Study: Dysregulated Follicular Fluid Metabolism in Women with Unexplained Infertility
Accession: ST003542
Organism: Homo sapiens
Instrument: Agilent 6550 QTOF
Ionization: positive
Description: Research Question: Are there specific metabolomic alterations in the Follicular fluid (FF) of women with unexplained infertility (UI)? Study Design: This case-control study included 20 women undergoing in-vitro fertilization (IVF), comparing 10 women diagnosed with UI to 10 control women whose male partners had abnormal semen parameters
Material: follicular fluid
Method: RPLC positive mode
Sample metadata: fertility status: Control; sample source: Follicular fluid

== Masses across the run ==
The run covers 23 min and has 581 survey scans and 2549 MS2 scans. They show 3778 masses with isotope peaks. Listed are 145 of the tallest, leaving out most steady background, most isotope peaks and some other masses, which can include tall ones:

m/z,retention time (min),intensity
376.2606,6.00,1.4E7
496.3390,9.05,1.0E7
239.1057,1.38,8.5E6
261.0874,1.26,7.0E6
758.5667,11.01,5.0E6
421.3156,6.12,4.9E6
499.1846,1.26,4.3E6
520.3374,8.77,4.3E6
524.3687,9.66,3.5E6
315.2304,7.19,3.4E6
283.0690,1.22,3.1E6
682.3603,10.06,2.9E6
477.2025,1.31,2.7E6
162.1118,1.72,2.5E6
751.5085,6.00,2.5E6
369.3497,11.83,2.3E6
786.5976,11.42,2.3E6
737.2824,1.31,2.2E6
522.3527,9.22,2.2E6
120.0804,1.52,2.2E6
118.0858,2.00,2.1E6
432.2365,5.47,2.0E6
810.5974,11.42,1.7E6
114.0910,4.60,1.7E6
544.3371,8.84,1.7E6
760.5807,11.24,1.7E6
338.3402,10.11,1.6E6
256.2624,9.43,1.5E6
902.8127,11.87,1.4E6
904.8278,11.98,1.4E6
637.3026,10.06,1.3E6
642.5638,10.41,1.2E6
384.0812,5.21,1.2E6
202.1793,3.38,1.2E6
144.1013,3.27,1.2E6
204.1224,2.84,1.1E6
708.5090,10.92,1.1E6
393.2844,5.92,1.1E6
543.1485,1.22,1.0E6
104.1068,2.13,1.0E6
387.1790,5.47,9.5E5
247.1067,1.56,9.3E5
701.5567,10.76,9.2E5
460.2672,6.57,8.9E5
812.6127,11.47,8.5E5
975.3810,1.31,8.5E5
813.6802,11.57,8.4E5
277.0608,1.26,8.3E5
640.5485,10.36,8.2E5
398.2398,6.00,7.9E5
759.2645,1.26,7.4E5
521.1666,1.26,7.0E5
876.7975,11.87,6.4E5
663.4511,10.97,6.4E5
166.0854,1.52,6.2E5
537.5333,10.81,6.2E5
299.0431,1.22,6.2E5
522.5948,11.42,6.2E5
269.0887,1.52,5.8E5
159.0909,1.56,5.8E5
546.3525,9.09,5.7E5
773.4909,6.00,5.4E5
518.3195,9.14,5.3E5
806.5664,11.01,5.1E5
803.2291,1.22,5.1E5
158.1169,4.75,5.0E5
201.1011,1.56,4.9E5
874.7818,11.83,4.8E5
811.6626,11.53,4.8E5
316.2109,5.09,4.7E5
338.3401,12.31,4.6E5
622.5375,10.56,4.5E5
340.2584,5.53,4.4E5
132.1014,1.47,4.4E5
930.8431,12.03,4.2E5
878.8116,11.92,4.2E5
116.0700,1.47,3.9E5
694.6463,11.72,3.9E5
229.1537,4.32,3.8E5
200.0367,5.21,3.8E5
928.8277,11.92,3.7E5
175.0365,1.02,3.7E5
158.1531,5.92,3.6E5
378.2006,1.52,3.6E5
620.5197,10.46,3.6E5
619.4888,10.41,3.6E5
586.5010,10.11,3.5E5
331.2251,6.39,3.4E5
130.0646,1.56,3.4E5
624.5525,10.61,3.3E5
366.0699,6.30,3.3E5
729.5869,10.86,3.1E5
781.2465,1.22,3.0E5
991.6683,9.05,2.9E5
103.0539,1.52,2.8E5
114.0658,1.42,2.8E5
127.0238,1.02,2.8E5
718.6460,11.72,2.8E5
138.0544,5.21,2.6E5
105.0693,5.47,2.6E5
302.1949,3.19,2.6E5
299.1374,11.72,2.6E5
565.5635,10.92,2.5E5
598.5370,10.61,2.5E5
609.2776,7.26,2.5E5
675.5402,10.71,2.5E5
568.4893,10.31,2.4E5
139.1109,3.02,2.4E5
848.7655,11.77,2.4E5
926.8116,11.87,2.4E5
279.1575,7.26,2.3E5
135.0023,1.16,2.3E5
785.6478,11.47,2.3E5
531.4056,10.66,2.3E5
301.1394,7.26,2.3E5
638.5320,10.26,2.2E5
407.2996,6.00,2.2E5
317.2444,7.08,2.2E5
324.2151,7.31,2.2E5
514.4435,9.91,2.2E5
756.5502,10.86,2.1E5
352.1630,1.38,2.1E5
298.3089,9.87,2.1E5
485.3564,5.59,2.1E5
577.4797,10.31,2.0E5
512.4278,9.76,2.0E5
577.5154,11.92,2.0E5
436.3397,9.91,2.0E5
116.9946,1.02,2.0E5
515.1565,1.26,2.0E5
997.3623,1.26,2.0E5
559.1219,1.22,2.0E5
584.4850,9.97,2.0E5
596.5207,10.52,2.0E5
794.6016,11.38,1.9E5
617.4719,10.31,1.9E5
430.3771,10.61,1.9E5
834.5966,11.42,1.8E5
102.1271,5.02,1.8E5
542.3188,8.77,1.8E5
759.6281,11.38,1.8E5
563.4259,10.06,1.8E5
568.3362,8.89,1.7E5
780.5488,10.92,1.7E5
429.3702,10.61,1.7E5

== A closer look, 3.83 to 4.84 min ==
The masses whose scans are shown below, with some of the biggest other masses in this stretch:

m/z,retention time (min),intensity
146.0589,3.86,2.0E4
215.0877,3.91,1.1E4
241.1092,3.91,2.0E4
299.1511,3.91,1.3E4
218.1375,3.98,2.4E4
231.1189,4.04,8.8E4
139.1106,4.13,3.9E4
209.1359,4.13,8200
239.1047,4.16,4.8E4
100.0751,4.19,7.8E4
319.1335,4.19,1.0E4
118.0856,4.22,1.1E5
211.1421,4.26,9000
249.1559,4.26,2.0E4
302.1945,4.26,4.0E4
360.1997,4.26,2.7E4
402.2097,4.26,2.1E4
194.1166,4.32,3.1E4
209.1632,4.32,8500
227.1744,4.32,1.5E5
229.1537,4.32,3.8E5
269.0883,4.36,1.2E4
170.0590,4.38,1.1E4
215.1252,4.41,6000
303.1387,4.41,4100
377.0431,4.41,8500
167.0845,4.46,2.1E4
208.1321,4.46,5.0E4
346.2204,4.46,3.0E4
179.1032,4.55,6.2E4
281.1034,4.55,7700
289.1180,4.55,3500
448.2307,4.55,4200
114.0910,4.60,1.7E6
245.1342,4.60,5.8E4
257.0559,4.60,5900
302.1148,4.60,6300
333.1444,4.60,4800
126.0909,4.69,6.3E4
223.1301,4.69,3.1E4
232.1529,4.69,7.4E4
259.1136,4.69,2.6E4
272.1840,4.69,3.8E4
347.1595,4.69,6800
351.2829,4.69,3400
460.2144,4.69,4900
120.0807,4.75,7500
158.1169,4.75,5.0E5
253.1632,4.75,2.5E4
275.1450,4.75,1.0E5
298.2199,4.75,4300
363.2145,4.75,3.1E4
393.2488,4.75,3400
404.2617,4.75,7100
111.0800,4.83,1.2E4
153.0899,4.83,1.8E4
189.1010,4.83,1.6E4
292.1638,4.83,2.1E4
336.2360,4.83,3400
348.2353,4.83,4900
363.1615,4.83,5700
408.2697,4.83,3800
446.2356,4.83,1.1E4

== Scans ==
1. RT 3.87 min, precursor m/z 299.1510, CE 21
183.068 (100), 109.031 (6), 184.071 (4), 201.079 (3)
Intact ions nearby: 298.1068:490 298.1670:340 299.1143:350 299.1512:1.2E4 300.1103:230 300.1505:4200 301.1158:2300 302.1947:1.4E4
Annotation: Likely metal adduct ion. (p = 0.58)

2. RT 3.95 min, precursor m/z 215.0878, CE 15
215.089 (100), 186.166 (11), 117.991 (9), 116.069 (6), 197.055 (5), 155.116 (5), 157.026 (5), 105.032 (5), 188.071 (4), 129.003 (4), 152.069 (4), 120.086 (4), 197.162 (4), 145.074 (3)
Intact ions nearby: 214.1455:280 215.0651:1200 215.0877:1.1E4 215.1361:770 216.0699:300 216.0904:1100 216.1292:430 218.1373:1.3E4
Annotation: Unknown.

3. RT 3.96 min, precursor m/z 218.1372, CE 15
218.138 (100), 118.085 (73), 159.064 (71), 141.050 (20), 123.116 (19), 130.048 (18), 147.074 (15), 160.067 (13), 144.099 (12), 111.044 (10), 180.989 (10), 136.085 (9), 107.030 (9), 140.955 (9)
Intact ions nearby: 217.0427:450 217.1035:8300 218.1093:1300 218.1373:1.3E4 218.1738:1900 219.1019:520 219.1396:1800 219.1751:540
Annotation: Best ion formula, uncertain: C10H20NO4+. (p = 0.87).
Peak assignments:
218.138 C10H20NO4+ (precursor)
159.064 C7H11O4+
130.048 C5H8NO3+
123.116 C9H15+
118.085 C5H12NO2+
111.044 C6H7O2+

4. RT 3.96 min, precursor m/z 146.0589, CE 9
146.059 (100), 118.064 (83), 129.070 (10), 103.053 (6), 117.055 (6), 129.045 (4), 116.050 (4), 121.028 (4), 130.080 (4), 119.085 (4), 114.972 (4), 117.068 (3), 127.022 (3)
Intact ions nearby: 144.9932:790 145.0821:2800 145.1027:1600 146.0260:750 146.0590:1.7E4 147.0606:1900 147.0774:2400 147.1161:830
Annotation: Composition C9H8NO+; not identified further. A better scan would help confirm this. (p = 0.96).
Peak assignments:
146.059 C9H8NO+ (precursor)
118.064 C8H8N+
103.053 C8H7+

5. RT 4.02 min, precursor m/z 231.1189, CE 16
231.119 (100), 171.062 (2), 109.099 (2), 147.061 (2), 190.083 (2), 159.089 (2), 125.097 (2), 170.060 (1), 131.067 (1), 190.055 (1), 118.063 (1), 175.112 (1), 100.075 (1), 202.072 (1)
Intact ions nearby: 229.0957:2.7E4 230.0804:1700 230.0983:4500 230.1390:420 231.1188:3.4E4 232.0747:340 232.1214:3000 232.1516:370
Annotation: Best ion formula, uncertain: C9H20NaO5+. This ion alone may not settle the call.

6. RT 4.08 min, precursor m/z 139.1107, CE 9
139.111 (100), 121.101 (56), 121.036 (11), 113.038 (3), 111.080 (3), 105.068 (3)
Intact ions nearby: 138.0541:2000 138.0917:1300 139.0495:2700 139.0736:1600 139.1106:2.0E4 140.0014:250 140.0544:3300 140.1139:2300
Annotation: C9H15O+; most likely C9H14O as [M+H]+. No structure assigned. (p = 0.72).
Chance of each structure for C9H14O [M+H]+:
Trans,cis-2,6-Nonadienal, CCC=CCCC=CC=O (7%)
other (93%)
Peak assignments:
139.111 C9H15O+ (precursor)
121.101 C9H13+
111.080 C7H11O+
105.068 C8H9+

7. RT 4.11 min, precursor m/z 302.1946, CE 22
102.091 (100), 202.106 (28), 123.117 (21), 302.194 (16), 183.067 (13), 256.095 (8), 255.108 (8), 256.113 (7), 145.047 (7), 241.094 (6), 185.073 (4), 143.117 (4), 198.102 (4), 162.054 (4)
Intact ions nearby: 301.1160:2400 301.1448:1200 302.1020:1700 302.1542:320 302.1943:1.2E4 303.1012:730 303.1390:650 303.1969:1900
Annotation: Best ion formula, uncertain: C15H28NO5+. (p = 0.80).
Peak assignments:
302.194 C15H28NO5+ (precursor)
202.106 C9H16NO4+
123.117 C9H15+
102.091 C5H12NO+

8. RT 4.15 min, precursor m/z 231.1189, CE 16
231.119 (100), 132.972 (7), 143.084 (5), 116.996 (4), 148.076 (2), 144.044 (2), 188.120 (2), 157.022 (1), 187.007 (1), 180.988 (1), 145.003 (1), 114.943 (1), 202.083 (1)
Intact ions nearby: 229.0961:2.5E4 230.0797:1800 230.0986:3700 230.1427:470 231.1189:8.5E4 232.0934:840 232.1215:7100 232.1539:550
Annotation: Best ion formula, uncertain: C9H20NaO5+. This ion alone may not settle the call.

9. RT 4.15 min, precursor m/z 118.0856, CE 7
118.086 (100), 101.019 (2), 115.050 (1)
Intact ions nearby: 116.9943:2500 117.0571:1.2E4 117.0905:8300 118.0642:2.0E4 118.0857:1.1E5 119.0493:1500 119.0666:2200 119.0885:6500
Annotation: Best ion formula, uncertain: C5H12NO2+. A better scan would help confirm this.

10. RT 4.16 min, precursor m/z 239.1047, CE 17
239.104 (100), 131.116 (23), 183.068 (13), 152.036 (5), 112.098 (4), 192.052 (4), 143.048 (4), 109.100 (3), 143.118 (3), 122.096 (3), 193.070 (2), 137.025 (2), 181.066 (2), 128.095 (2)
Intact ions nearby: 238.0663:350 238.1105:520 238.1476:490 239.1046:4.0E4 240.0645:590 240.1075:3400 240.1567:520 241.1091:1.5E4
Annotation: Composition C8H19N2O4S+; not identified further. A better scan would help confirm this.

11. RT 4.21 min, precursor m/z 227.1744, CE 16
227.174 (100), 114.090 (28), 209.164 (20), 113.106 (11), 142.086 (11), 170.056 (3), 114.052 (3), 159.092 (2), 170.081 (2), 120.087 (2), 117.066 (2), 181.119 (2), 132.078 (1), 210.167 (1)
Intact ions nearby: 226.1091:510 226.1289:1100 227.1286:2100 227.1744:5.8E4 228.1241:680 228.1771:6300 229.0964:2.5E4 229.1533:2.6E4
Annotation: Best ion formula, uncertain: C12H23N2O2+. This spectrum alone may not be enough to confirm it. (p = 0.67).
Peak assignments:
227.174 C12H23N2O2+ (precursor)
209.164 C12H21N2O+
114.090 C6H12NO+
113.106 C6H13N2+

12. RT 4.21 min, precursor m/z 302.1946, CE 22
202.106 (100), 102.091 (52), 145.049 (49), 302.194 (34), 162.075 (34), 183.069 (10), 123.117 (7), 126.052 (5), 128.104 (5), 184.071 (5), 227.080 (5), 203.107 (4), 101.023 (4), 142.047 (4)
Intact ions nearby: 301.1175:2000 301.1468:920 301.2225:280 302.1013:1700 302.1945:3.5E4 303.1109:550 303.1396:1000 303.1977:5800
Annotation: [M+H]+ of C15H27NO5; best candidate, uncertain: CC1(C)CC(O)CC(C)(C)N1CCOC(=O)CCC(=O)O. (p = 0.69).
Chance of each structure for C15H27NO5 [M+H]+:
CC1(C)CC(O)CC(C)(C)N1CCOC(=O)CCC(=O)O (69%)
other (31%)
Peak assignments:
302.194 C15H28NO5+ (precursor)
202.106 C9H16NO4+
162.075 C6H12NO4+
145.049 C6H9O4+
102.091 C5H12NO+
101.023 C4H5O3+

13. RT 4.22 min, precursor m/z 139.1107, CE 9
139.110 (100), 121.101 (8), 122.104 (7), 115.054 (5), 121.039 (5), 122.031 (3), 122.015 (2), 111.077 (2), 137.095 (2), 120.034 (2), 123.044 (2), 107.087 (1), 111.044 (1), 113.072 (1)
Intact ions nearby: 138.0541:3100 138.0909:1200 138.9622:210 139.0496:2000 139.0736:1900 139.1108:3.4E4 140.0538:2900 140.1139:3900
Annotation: Composition C9H15O+; not identified further. A better scan would help confirm this.

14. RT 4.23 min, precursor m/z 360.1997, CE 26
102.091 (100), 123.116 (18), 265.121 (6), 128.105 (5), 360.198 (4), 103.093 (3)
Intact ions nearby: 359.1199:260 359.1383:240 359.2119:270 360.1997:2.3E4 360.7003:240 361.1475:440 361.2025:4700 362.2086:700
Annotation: C17H30NO7+; most likely C17H29NO7 as [M+H]+. No structure assigned. (p = 0.90).
Chance of each structure for C17H29NO7 [M+H]+:
CC1(C)CC(OC(=O)CC(CC(=O)O)C(=O)O)CC(C)(C)N1CCO (in silico) (13%)
other (87%)
Peak assignments:
360.198 C17H30NO7+ (precursor)
128.105 C7H14NO+
123.116 C9H15+
102.091 C5H12NO+

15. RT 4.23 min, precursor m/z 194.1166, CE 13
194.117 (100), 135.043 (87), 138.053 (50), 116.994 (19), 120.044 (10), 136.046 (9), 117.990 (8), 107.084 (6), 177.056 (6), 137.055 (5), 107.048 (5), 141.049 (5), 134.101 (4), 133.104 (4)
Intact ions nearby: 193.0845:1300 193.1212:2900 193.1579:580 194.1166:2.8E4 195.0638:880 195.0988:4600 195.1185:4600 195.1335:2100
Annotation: Composition C11H16NO2+; not identified further. (p = 0.98).
Peak assignments:
194.117 C11H16NO2+ (precursor)
138.053 C7H8NO2+
135.043 C8H7O2+
120.044 C7H6NO+
107.084 C8H11+
107.048 C7H7O+

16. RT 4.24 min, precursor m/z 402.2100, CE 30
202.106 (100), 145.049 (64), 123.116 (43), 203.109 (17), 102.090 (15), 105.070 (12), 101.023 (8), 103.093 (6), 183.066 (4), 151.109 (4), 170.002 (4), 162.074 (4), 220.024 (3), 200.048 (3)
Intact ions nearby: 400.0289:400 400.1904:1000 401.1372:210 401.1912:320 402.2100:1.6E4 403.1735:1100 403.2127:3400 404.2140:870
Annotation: C19H32NO8+; most likely C19H31NO8 as [M+H]+. No structure assigned. (p = 0.94).
Chance of each structure for C19H31NO8 [M+H]+:
CC1(C)CC(OC(=O)CCC(=O)O)CC(C)(C)N1CCOC(=O)CCC(=O)O (in silico) (22%)
other (78%)
Peak assignments:
202.106 C9H16NO4+
145.049 C6H9O4+
123.116 C9H15+
102.090 C5H12NO+
101.023 C4H5O3+

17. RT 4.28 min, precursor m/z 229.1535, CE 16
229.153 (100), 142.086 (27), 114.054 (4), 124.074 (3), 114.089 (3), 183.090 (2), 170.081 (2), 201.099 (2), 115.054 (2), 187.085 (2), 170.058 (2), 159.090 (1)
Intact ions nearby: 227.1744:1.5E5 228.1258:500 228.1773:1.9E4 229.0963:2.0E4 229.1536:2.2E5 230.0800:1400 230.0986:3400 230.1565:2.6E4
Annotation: C11H21N2O3+; most likely C11H20N2O3 as [M+H]+. No structure assigned. (p = 0.71).
Chance of each structure for C11H20N2O3 [M+H]+:
Tmap, CC(C(=O)N1CCCC1C(=O)[O-])[N+](C)(C)C (43%)
other (57%)
Peak assignments:
229.153 C11H21N2O3+ (precursor)
142.086 C7H12NO2+
124.074 C7H10NO+
115.054 C9H7+
114.054 C5H8NO2+

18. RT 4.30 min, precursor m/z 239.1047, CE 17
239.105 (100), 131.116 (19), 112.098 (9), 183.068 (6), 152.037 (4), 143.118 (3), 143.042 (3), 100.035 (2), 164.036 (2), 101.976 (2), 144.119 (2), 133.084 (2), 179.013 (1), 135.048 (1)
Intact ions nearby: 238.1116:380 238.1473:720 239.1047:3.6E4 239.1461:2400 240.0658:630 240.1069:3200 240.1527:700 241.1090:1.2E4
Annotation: [M+H]+ of C8H18N2O4S; best candidate, uncertain: 4-(2-Hydroxyethyl)-1-piperazineethanesulfonic acid, O=S(=O)(O)CCN1CCN(CCO)CC1. (p = 0.58). Likely class: Diazinanes.
Chance of each structure for C8H18N2O4S [M+H]+:
4-(2-Hydroxyethyl)-1-piperazineethanesulfonic acid, O=S(=O)(O)CCN1CCN(CCO)CC1 (58%)
other (42%)
Peak assignments:
239.105 C8H19N2O4S+ (precursor)
183.068 C6H15O4S+
164.036 C5H10NO3S+
152.037 C4H10NO3S+
143.118 C7H15N2O+
133.084 C6H13O3+
131.116 C6H15N2O+

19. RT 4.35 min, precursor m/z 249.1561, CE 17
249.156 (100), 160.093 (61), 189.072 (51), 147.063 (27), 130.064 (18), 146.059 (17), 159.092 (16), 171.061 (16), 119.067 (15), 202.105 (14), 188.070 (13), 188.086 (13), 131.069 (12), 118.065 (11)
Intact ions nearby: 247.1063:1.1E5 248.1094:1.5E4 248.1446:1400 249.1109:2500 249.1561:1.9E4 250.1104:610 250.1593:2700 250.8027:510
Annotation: Comes out with scan 11, and together they fit one molecule, C12H22N2O2, as [M+H]+ there and [M+Na]+ here. The ion is then C12H22N2NaO2+.

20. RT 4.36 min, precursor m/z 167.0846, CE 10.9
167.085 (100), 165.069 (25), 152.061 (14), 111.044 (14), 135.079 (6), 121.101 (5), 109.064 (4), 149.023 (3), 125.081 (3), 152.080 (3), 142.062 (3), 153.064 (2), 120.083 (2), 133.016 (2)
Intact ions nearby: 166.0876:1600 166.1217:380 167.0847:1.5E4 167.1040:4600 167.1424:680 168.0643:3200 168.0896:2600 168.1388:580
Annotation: Composition C13H11+; not identified further.

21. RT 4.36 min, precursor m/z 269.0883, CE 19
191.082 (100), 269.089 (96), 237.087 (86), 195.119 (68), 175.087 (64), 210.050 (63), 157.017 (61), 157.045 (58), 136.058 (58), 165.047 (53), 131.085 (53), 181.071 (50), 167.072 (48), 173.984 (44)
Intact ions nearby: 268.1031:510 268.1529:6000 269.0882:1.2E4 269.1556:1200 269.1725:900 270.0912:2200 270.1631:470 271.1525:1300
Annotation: Composition C13H14N2NaO3+; not identified further. This ion alone may not settle the call.

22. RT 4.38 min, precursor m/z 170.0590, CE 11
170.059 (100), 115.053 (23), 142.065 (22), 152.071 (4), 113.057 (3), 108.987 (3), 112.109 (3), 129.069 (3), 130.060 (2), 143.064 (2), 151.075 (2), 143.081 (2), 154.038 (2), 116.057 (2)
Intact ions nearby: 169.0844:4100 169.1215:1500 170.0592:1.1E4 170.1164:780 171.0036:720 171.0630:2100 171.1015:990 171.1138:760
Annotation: Composition C11H8NO+; not identified further. May be an in-source fragment. (p = 0.97).
Peak assignments:
170.059 C11H8NO+ (precursor)
142.065 C10H8N+
115.053 C9H7+

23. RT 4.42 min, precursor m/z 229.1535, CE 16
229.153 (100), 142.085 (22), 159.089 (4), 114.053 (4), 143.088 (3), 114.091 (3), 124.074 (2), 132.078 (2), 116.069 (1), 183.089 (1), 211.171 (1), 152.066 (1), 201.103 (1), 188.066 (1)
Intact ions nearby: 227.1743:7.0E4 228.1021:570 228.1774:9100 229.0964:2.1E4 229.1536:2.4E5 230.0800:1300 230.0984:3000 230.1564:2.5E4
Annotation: [M+H]+ of C11H20N2O3; best candidate, uncertain: Tmap, CC(C(=O)N1CCCC1C(=O)[O-])[N+](C)(C)C. A better scan would help confirm this. (p = 0.67).
Chance of each structure for C11H20N2O3 [M+H]+:
Tmap, CC(C(=O)N1CCCC1C(=O)[O-])[N+](C)(C)C (67%)
other (33%)
Peak assignments:
229.153 C11H21N2O3+ (precursor)
142.085 C7H12NO2+
124.074 C7H10NO+
116.069 C5H10NO2+
114.091 C6H12NO+
114.053 C5H8NO2+

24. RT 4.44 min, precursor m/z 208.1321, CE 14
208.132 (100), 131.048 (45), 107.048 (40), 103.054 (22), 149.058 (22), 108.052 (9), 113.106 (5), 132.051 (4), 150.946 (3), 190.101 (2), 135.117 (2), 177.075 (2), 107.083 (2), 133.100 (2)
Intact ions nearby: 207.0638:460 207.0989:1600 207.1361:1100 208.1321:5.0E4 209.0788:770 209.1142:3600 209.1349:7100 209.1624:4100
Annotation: Composition C12H18NO2+; not identified further. (p = 1.00).
Peak assignments:
208.132 C12H18NO2+ (precursor)
149.058 C9H9O2+
135.117 C10H15+
131.048 C9H7O+
107.048 C7H7O+
103.054 C8H7+

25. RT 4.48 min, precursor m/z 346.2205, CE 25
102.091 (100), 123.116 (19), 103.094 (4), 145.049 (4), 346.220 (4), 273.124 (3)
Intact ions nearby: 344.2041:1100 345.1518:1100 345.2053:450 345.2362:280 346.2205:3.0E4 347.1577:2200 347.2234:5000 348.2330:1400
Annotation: C17H32NO6+; most likely C17H31NO6 as [M+H]+. No structure assigned. (p = 0.97).
Chance of each structure for C17H31NO6 [M+H]+:
CC1(C)CC(OC(=O)CCC(=O)OCCO)CC(C)(C)N1CCO (in silico) (16%)
CC1(C)CC(OCCOC(=O)CCC(=O)O)CC(C)(C)N1CCO (in silico) (5%)
other (79%)
Peak assignments:
346.220 C17H32NO6+ (precursor)
145.049 C6H9O4+
123.116 C9H15+
102.091 C5H12NO+

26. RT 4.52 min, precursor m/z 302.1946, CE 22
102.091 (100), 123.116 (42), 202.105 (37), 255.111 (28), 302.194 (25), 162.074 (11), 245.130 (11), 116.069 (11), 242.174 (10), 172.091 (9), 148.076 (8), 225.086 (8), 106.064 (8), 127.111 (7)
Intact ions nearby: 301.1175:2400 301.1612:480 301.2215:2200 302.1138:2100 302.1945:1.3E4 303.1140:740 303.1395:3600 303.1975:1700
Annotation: Best ion formula, uncertain: C15H28NO5+. (p = 0.86).
Peak assignments:
302.194 C15H28NO5+ (precursor)
242.174 C13H24NO3+
202.105 C9H16NO4+
127.111 C8H15O+
123.116 C9H15+
116.069 C5H10NO2+
106.064 C7H8N+
102.091 C5H12NO+

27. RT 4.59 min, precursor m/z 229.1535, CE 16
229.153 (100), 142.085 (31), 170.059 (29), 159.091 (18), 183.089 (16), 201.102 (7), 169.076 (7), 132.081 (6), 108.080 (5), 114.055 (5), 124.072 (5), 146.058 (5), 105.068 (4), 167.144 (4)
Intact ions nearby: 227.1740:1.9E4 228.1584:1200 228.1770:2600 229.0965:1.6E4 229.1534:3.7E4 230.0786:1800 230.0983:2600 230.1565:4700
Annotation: Best ion formula, uncertain: C11H21N2O3+. A better scan would help confirm this.

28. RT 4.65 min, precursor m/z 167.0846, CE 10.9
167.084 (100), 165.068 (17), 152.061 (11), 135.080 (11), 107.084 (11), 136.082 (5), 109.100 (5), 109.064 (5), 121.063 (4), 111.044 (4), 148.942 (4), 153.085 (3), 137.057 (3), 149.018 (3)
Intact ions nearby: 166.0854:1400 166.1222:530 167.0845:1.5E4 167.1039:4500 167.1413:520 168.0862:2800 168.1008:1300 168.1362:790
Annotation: Unknown.

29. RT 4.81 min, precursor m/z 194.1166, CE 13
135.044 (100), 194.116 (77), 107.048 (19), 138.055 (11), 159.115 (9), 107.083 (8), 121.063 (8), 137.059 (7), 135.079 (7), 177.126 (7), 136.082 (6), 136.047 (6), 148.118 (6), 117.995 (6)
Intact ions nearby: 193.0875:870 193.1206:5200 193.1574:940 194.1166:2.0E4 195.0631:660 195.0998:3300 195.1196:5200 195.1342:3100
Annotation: Composition C11H16NO2+; not identified further. (p = 0.98).
Peak assignments:
194.116 C11H16NO2+ (precursor)
138.055 C7H8NO2+
137.059 C8H9O2+
135.079 C9H11O+
135.044 C8H7O2+
107.048 C7H7O+

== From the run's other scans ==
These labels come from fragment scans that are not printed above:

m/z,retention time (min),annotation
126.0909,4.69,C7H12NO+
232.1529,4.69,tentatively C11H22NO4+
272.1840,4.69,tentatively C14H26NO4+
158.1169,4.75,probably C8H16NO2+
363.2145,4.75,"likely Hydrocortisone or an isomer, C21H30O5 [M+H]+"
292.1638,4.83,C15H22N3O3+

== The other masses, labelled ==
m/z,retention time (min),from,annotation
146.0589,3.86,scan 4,probably C9H8NO+
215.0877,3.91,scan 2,unlabelled
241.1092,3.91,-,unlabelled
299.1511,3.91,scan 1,probably a metal adduct ion
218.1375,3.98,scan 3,tentatively C10H20NO4+
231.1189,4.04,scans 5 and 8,tentatively C9H20NaO5+
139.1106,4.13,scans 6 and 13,probably C9H14O [M+H]+
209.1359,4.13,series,"probably an ethoxylated polymer, one of a series with steps of C2H4O"
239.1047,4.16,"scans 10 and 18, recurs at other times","tentatively 4-(2-Hydroxyethyl)-1-piperazineethanesulfonic acid, C8H18N2O4S [M+H]+, usually a lab contaminant (perhaps background, or a peak's tail)"
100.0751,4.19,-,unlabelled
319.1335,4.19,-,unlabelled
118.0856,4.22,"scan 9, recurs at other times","tentatively C5H12NO2+ (perhaps background, or a peak's tail)"
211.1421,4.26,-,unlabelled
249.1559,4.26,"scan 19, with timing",probably [M+Na]+ of the molecule that gives 227.1744 (tentatively C12H22N2O2)
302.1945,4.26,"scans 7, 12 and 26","tentatively CC1(C)CC(O)CC(C)(C)N1CCOC(=O)CCC(=O)O, C15H27NO5 [M+H]+, usually a lab contaminant"
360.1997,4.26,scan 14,probably C17H29NO7 [M+H]+
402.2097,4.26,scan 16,probably C19H31NO8 [M+H]+
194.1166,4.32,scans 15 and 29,C11H16NO2+
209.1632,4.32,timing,probably [M+H-H2O]+ of the molecule that gives 227.1744 (tentatively C12H22N2O2)
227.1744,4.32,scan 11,"tentatively C12H23N2O2+, which with 249.1559 and 209.1632 fits [M+H]+ of C12H22N2O2"
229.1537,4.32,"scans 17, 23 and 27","tentatively Tmap, C11H20N2O3 [M+H]+"
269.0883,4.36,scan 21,probably C13H14N2NaO3+
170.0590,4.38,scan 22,C11H8NO+
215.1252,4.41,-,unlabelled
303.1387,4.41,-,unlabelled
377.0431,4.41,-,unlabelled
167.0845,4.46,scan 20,probably C13H11+
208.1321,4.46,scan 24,C12H18NO2+
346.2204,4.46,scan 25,probably C17H31NO6 [M+H]+
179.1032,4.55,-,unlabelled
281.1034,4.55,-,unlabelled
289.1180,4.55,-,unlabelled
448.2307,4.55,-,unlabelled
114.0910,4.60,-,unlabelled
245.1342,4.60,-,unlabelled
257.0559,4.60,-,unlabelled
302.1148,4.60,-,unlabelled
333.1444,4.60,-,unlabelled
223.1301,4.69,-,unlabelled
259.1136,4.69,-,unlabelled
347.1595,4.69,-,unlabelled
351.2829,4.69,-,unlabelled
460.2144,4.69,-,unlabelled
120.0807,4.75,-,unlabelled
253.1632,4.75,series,"probably an ethoxylated polymer, one of a series with steps of C2H4O"
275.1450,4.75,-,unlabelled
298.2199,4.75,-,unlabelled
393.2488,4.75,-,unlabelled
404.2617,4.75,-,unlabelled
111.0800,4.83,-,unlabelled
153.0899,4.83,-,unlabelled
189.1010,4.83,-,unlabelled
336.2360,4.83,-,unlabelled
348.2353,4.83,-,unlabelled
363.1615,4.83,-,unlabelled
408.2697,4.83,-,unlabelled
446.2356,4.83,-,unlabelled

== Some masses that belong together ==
- At 4.32 min, 3 masses probably come from one molecule, C12H22N2O2: 227.1744 [M+H]+, 249.1559 [M+Na]+ and 209.1632 [M+H-H2O]+.